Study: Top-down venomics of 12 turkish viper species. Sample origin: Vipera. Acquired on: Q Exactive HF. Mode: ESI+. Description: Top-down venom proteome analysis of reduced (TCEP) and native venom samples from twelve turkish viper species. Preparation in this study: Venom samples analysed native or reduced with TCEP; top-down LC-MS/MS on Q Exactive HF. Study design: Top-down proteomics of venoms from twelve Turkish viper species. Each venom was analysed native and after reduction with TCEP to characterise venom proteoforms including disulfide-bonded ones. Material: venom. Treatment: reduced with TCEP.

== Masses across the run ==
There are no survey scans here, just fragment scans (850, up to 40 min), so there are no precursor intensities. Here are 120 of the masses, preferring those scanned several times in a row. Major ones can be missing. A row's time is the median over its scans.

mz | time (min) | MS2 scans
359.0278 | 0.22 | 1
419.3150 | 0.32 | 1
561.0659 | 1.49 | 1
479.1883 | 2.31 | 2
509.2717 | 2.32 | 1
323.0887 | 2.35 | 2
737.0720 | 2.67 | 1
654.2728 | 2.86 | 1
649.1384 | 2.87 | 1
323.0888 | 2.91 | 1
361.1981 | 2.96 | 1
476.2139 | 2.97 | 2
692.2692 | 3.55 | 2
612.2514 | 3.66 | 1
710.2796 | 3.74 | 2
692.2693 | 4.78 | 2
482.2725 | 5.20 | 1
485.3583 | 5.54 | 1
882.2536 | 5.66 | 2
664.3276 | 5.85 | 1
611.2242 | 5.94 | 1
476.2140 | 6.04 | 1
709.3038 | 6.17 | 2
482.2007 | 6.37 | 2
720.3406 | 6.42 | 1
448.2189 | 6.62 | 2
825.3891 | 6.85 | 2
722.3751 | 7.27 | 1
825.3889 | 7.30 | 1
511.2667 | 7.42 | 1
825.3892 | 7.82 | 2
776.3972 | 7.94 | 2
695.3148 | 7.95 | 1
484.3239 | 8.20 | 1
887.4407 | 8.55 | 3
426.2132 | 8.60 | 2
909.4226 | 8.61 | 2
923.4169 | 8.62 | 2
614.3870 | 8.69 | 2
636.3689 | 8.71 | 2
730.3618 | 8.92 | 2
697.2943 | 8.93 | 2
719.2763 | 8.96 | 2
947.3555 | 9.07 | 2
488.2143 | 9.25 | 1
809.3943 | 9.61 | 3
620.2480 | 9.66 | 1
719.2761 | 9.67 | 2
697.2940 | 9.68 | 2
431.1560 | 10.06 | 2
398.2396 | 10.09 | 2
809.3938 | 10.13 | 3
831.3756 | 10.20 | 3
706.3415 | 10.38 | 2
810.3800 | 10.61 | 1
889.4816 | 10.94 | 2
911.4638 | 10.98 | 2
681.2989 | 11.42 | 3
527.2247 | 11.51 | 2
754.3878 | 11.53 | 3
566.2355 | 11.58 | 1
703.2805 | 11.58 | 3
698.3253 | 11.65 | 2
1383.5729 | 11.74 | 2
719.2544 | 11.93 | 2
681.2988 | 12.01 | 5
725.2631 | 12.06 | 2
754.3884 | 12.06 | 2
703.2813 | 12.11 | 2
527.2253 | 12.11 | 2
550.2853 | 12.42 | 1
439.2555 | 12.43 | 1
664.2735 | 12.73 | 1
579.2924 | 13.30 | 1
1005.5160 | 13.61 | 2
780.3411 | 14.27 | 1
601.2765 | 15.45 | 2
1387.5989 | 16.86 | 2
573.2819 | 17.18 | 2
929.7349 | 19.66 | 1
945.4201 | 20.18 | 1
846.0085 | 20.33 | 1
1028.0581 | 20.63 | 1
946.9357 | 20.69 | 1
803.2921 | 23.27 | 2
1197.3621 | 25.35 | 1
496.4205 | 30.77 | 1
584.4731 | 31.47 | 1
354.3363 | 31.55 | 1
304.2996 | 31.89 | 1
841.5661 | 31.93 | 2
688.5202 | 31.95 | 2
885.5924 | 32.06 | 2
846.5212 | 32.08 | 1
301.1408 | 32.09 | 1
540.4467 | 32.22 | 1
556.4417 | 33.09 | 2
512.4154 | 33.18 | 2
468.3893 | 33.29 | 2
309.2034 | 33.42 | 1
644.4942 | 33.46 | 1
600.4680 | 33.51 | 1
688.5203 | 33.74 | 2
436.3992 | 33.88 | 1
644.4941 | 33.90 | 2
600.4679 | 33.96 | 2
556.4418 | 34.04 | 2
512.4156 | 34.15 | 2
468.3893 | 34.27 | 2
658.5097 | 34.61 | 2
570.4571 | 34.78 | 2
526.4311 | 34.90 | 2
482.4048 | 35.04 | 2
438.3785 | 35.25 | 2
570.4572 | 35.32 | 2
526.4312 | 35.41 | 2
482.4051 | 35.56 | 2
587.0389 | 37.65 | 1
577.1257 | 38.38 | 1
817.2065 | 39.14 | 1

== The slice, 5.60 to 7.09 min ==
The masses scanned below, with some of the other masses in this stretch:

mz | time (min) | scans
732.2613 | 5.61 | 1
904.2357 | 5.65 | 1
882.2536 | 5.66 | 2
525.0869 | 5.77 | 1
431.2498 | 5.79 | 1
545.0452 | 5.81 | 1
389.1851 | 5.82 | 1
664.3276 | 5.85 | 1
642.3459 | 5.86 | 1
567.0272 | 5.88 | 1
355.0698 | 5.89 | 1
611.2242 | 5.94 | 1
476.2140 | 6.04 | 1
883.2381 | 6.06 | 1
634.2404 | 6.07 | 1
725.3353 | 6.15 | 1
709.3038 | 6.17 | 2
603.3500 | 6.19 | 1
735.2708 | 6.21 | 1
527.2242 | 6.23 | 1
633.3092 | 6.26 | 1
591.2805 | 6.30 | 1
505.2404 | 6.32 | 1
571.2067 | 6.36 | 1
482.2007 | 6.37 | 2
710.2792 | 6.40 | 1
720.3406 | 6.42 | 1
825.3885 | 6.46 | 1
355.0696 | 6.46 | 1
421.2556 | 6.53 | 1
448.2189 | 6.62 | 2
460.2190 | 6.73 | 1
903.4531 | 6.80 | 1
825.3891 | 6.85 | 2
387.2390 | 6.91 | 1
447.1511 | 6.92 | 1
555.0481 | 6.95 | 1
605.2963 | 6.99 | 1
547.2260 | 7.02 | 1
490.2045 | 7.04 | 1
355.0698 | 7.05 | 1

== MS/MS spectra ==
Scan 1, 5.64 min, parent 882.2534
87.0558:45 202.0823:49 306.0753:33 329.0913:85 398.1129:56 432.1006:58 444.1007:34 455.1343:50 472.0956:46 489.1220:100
Fragments with one fitting formula: 87.0558 C3H7N2O+. Formula: undetermined. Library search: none.

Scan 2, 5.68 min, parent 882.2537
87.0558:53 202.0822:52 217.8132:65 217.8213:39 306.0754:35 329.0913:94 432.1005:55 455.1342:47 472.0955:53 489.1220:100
Fragments with one fitting formula: 87.0558 C3H7N2O+. Formula: undetermined. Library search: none.

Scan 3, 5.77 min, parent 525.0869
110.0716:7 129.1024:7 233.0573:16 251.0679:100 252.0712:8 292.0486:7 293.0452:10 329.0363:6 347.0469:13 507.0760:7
Fragments with one fitting formula: 129.1024 C6H13N2O+, 110.0716 C5H8N3+. Formula: undetermined. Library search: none.

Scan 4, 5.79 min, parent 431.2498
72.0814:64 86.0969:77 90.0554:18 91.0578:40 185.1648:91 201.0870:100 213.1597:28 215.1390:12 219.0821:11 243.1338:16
Likely formula C19H34N4O7 ([M+H]+, ion C19H35N4O7+). Estimated probability 0.92.
Assigned peaks:
  72.0814: C4H10N+
  86.0969: C5H12N+
  90.0554: C3H8NO2+
  185.1648: C10H21N2O+
  201.0870: C8H13N2O4+
  213.1597: C11H21N2O2+
  215.1390: C10H19N2O3+
  243.1338: C11H19N2O4+

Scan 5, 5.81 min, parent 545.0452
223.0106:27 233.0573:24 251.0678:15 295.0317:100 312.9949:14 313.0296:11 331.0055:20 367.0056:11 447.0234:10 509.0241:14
Formula C16H10F2N8O12 ([M+H]+), rings plus double bonds: 15. No structure assigned.
Assigned peaks:
  447.0234: C14H9F2N4O11+ (loss of C2H2N4O)
  509.0241: C16H7F2N8O10+ (loss of 2 H2O)

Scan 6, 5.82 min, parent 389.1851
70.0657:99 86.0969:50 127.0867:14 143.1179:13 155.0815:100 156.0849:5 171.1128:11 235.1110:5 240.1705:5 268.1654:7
Likely formula C16H28N4O5S ([M+H]+, ion C16H29N4O5S+). Estimated probability 0.89.
Assigned peaks:
  70.0657: C4H8N+
  86.0969: C5H12N+
  127.0867: C6H11N2O+
  143.1179: C7H15N2O+
  155.0815: C7H11N2O2+
  171.1128: C8H15N2O2+
  235.1110: C9H19N2O3S+
  240.1705: C12H22N3O2+
  268.1654: C13H22N3O3+
Possible structures for C16H28N4O5S [M+H]+ (probability):
  CC(C)CC(N)C(=O)N1CCCC1C(=O)NCC(=O)NC(CS)C(=O)O 0.08
  CCC(C)C(NC(=O)CNC(=O)C1CCCN1)C(=O)NC(CS)C(=O)O (in silico) 0.04
  CC(C)CC(NC(=O)CNC(=O)C1CCCN1)C(=O)NC(CS)C(=O)O (in silico) 0.03
  other 0.85

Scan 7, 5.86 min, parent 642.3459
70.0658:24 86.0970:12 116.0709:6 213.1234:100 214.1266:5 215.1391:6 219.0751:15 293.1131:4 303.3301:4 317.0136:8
Best ion formula, uncertain: C28H48N7O10+. Estimated probability 0.51.
Assigned peaks:
  70.0658: C4H8N+
  86.0970: C5H12N+
  116.0709: C5H10NO2+
  213.1234: C10H17N2O3+
  215.1391: C10H19N2O3+
  293.1131: C14H17N2O5+

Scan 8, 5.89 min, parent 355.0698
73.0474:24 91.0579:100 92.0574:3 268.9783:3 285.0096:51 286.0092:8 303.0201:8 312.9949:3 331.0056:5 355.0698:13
Reads as siloxane background ion. Estimated probability 0.95.

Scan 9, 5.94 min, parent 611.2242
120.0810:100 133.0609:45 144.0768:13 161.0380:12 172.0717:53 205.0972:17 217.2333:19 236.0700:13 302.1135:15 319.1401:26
Fragments with one fitting formula: 172.0717 C6H10N3O3+, 144.0768 C5H10N3O2+, 120.0810 C8H10N+. Commonly read as 120.0810 (phenylalanine immonium), though other structures fit. Formula: undetermined. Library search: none.

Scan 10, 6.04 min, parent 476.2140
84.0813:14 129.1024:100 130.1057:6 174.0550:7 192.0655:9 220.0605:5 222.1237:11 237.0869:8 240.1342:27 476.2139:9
Best ion formula, uncertain: C22H30N5O7+. Estimated probability 0.71.
Assigned peaks:
  84.0813: C5H10N+
  129.1024: C6H13N2O+
  174.0550: C10H8NO2+
  192.0655: C10H10NO3+
  220.0605: C11H10NO4+
  222.1237: C11H16N3O2+
  237.0869: C11H13N2O4+
  240.1342: C11H18N3O3+
  476.2139: precursor

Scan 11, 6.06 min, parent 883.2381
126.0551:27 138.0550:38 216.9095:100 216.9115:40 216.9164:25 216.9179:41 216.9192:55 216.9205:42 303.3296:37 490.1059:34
Fragments with one fitting formula: 126.0551 C6H8NO2+. Formula: undetermined. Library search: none.

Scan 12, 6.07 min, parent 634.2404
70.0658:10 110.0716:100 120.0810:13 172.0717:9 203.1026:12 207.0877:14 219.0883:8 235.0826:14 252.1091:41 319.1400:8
Best ion formula, uncertain: C26H36N9O8S+. Estimated probability 0.63.
Assigned peaks:
  70.0658: C4H8N+
  110.0716: C5H8N3+
  120.0810: C8H10N+
  172.0717: C6H10N3O3+
  203.1026: C8H15N2O4+
  219.0883: C10H11N4O2+
Possible structures for C26H35N9O8S [M+H]+ (probability):
  NC(=O)CC(NC(=O)C(CS)NC(=O)C(Cc1ccccc1)NC(=O)C(CC(N)=O)NC(=O)C(N)Cc1cnc[nH]1)C(=O)O (in silico) 0.05
  NC(=O)CC(NC(=O)C(N)Cc1cnc[nH]1)C(=O)NC(Cc1ccccc1)C(=O)NC(CC(N)=O)C(=O)NC(CS)C(=O)O (in silico) 0.05
  other 0.90

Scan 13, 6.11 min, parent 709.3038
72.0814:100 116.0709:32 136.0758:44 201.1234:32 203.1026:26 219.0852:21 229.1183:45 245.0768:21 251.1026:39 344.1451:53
Fragments with one fitting formula: 136.0758 C8H10NO+, 116.0709 C5H10NO2+, 72.0814 C4H10N+. Commonly read as 136.0758 (tyrosine immonium), though other structures fit. Formula: undetermined. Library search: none.

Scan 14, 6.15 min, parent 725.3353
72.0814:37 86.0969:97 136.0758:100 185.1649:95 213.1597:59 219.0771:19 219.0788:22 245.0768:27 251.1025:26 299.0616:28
Best ion formula, uncertain: C32H49N6O13+. Estimated probability 0.58.
Assigned peaks:
  72.0814: C4H10N+
  86.0969: C5H12N+
  136.0758: C8H10NO+
  185.1649: C10H21N2O+
  213.1597: C11H21N2O2+
  219.0771: C11H11N2O3+
  219.0788: C14H9N3+•
  245.0768: C9H13N2O6+
  251.1025: C12H15N2O4+
Possible structures for C32H48N6O13 [M+H]+ (probability):
  CC(C)CC(NC(=O)C(N)C(C)C)C(=O)NC(CC(=O)O)C(=O)NC(C(=O)NC(CC(=O)O)C(=O)NC(Cc1ccc(O)cc1)C(=O)O)C(C)O 0.15
  CC(C)CC(NC(=O)C(N)CO)C(=O)NC(CC(=O)O)C(=O)NC(CC(C)C)C(=O)NC(CC(=O)O)C(=O)NC(Cc1ccc(O)cc1)C(=O)O 0.04
  CCC(C)C(NC(=O)C(N)C(C)C)C(=O)NC(CCC(=O)O)C(=O)NC(CO)C(=O)NC(CC(=O)O)C(=O)NC(Cc1ccc(O)cc1)C(=O)O (in silico) 0.03
  other 0.78

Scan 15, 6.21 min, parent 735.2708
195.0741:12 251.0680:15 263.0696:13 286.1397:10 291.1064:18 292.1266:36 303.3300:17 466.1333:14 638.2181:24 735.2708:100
Formula: undetermined. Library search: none.

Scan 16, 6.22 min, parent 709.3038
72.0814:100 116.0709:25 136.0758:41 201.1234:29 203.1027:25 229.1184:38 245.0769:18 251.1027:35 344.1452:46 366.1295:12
Fragments with one fitting formula: 136.0758 C8H10NO+, 116.0709 C5H10NO2+, 72.0814 C4H10N+. Commonly read as 136.0758 (tyrosine immonium), though other structures fit. Formula: undetermined. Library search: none.

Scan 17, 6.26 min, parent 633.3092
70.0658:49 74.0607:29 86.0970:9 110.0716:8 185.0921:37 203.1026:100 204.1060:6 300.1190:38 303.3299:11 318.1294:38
Fragments with one fitting formula: 110.0716 C5H8N3+, 86.0970 C5H12N+, 74.0607 C3H8NO+, 70.0658 C4H8N+. Commonly read as 70.0658 (proline immonium), though other structures fit. Formula: undetermined. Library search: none.

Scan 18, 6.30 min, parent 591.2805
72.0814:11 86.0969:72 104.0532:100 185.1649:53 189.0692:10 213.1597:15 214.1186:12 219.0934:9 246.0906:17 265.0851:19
Best ion formula, uncertain: C24H43N6O9S+. Estimated probability 0.60. Likely class: Carboxylic acids and derivatives.
Assigned peaks:
  72.0814: C4H10N+
  86.0969: C5H12N+
  104.0532: C4H10NS+
  185.1649: C10H21N2O+
  189.0692: C7H13N2O2S+
  213.1597: C11H21N2O2+
  214.1186: C9H16N3O3+

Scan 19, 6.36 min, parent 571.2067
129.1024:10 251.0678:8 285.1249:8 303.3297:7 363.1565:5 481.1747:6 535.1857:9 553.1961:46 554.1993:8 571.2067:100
Fragments with one fitting formula: 129.1024 C6H13N2O+. Formula: undetermined. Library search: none.

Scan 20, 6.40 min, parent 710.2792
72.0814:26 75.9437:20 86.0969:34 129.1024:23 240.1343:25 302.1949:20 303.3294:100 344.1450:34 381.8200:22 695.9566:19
Fragments with one fitting formula: 129.1024 C6H13N2O+, 86.0969 C5H12N+, 72.0814 C4H10N+. Commonly read as 86.0969 (leucine or isoleucine immonium), though other structures fit. Formula: undetermined. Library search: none.

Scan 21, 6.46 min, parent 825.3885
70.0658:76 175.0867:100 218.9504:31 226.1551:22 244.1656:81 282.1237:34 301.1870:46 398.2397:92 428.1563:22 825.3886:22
Likely formula C38H52N10O11 ([M+H]+, ion C38H53N10O11+). Estimated probability 0.80.
Assigned peaks:
  70.0658: C4H8N+
  175.0867: C10H11N2O+
  226.1551: C11H20N3O2+
  244.1656: C11H22N3O3+
  282.1237: C16H16N3O2+
  301.1870: C13H25N4O4+
  825.3886: precursor

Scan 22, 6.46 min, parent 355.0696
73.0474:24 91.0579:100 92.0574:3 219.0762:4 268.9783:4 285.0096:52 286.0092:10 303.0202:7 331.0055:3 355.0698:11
Reads as siloxane background ion. Estimated probability 0.95.

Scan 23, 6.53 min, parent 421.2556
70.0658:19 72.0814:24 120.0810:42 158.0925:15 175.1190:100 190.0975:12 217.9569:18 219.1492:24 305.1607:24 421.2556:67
Tentatively Val-Phe-Arg, CC(C)C(N)C(=O)NC(Cc1ccccc1)C(=O)NC(CCCN=C(N)N)C(=O)O or a related isomer (C20H32N6O4, [M+H]+). Estimated probability 0.64. Likely class: Polypeptides.
Assigned peaks:
  70.0658: C4H8N+
  72.0814: C4H10N+
  120.0810: C8H10N+
  158.0925: C6H12N3O2+
  175.1190: C6H15N4O2+
  190.0975: C10H12N3O+
  219.1492: C13H19N2O+
  305.1607: C15H21N4O3+
  421.2556: precursor

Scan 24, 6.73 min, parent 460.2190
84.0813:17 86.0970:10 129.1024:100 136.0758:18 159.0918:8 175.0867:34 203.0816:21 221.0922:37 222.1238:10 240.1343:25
Likely formula C22H29N5O6 ([M+H]+, ion C22H30N5O6+). Estimated probability 0.90.
Assigned peaks:
  84.0813: C5H10N+
  86.0970: C5H12N+
  129.1024: C6H13N2O+
  136.0758: C8H10NO+
  159.0918: C10H11N2+
  175.0867: C10H11N2O+
  203.0816: C11H11N2O2+
  221.0922: C11H13N2O3+
  222.1238: C11H16N3O2+
  240.1343: C11H18N3O3+
Possible structures for C22H29N5O6 [M+H]+ (probability):
  NCCCCC(NC(=O)C1CCC(=O)N1)C(=O)NC(Cc1c[nH]c2ccc(O)cc12)C(=O)O (in silico) 0.17
  NCCCCC(NC(=O)C1CCC(=O)N1)C(=O)NC(CC1C(=O)Nc2ccccc21)C(=O)O (in silico) 0.03
  other 0.80

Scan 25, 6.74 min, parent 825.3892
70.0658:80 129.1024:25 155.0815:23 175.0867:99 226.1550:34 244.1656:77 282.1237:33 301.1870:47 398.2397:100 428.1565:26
Likely formula C38H52N10O11 ([M+H]+, ion C38H53N10O11+). Estimated probability 0.82.
Assigned peaks:
  70.0658: C4H8N+
  129.1024: C6H13N2O+
  155.0815: C7H11N2O2+
  175.0867: C10H11N2O+
  226.1550: C11H20N3O2+
  244.1656: C11H22N3O3+
  282.1237: C16H16N3O2+
  301.1870: C13H25N4O4+

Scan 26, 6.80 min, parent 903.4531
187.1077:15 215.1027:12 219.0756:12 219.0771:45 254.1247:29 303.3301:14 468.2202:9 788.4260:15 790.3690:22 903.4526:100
Formula: undetermined. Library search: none.

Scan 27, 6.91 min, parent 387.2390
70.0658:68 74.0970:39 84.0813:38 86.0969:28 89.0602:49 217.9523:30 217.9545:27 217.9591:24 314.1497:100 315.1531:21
Fragments with one fitting formula: 89.0602 C4H9O2+, 86.0969 C5H12N+, 84.0813 C5H10N+, 74.0970 C4H12N+, 70.0658 C4H8N+. Commonly read as 89.0602 (polyethylene glycol unit), 86.0969 (leucine or isoleucine immonium), 84.0813 (lysine or pipecolate immonium), though other structures fit. Formula: undetermined. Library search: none.

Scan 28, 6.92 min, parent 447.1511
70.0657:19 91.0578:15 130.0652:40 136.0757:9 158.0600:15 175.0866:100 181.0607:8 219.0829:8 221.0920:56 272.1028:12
Fragments with one fitting formula: 130.0652 C9H8N+, 70.0657 C4H8N+. Commonly read as 130.0652 (indole methylene), 70.0657 (proline immonium), though other structures fit. Tentative formulas, best first: C20H23N4O8+, score 0.29; C21H27N4O3S2+, score 0.20. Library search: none.

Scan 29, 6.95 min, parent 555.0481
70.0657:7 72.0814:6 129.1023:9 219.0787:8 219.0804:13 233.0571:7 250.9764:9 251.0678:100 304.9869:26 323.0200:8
Fragments with one fitting formula: 72.0814 C4H10N+, 70.0657 C4H8N+. Formula: undetermined. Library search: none.

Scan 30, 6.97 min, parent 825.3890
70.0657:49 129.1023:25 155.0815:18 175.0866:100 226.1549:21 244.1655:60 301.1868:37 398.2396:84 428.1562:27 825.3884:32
Likely formula C38H52N10O11 ([M+H]+, ion C38H53N10O11+). Estimated probability 0.82.
Assigned peaks:
  70.0657: C4H8N+
  129.1023: C6H13N2O+
  155.0815: C7H11N2O2+
  175.0866: C10H11N2O+
  226.1549: C11H20N3O2+
  244.1655: C11H22N3O3+
  825.3884: precursor

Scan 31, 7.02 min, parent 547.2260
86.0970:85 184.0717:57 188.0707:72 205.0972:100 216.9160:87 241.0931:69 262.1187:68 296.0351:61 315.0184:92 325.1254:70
Fragments with one fitting formula: 86.0970 C5H12N+. Formula: undetermined. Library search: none.

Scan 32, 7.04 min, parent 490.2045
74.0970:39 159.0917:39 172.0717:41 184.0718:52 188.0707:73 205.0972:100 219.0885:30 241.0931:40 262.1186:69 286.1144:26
Fragments with one fitting formula: 172.0717 C6H10N3O3+, 159.0917 C10H11N2+, 74.0970 C4H12N+. Commonly read as 159.0917 (tryptophan immonium), though other structures fit. Tentative formulas, best first: C21H28N7O7+, score 0.33. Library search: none.

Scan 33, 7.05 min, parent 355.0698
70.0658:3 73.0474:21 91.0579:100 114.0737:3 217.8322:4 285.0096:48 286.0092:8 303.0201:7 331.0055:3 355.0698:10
Reads as siloxane background ion. Estimated probability 0.95.

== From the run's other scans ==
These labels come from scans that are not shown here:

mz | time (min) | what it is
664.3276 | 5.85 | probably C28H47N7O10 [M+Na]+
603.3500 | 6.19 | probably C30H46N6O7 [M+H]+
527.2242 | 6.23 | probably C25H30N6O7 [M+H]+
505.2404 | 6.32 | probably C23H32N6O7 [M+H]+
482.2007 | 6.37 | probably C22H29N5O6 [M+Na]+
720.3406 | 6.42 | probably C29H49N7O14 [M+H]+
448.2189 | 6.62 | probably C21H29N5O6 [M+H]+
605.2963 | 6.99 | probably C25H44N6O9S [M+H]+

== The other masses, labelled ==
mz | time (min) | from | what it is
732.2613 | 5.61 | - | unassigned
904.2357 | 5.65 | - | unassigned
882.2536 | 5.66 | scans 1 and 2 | unassigned
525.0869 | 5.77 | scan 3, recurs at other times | unassigned (perhaps background, or a peak's tail)
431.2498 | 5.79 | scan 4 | probably C19H34N4O7 [M+H]+
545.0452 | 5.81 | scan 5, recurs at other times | probably C16H10F2N8O12 [M+H]+ (perhaps background, or a peak's tail)
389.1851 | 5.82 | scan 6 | probably C16H28N4O5S [M+H]+
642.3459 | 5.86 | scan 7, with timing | probably [M+H]+ of the molecule that gives 664.3276 (C28H47N7O10)
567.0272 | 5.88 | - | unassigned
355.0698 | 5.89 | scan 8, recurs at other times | probably a siloxane background ion (perhaps background, or a peak's tail)
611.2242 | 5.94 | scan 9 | unassigned
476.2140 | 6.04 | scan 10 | tentatively C22H30N5O7+
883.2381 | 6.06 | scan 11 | unassigned
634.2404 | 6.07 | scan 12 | tentatively C26H36N9O8S+
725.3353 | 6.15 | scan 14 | tentatively C32H49N6O13+
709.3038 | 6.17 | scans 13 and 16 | unassigned
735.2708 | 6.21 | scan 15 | unassigned
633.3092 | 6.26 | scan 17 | unassigned
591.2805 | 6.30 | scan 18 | tentatively C24H43N6O9S+
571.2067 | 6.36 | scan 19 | unassigned
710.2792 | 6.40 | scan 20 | unassigned
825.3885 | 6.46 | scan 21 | probably C38H52N10O11 [M+H]+
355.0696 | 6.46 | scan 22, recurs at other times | probably a siloxane background ion (perhaps background, or a peak's tail)
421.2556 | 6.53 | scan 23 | tentatively Val-Phe-Arg or an isomer, C20H32N6O4 [M+H]+
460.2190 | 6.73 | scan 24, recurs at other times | probably C22H29N5O6 [M+H]+ (perhaps background, or a peak's tail)
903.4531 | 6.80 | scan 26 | unassigned
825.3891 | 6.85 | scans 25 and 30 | probably C38H52N10O11 [M+H]+
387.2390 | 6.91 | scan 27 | unassigned
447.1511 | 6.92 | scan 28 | unassigned
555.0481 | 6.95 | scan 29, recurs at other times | unassigned (perhaps background, or a peak's tail)
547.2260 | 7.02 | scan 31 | unassigned
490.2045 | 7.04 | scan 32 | unassigned
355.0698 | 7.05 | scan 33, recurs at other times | probably a siloxane background ion (perhaps background, or a peak's tail)

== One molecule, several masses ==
- At 5.85 min, 2 masses probably come from one molecule, C28H47N7O10: 664.3276 [M+Na]+ and 642.3459 [M+H]+.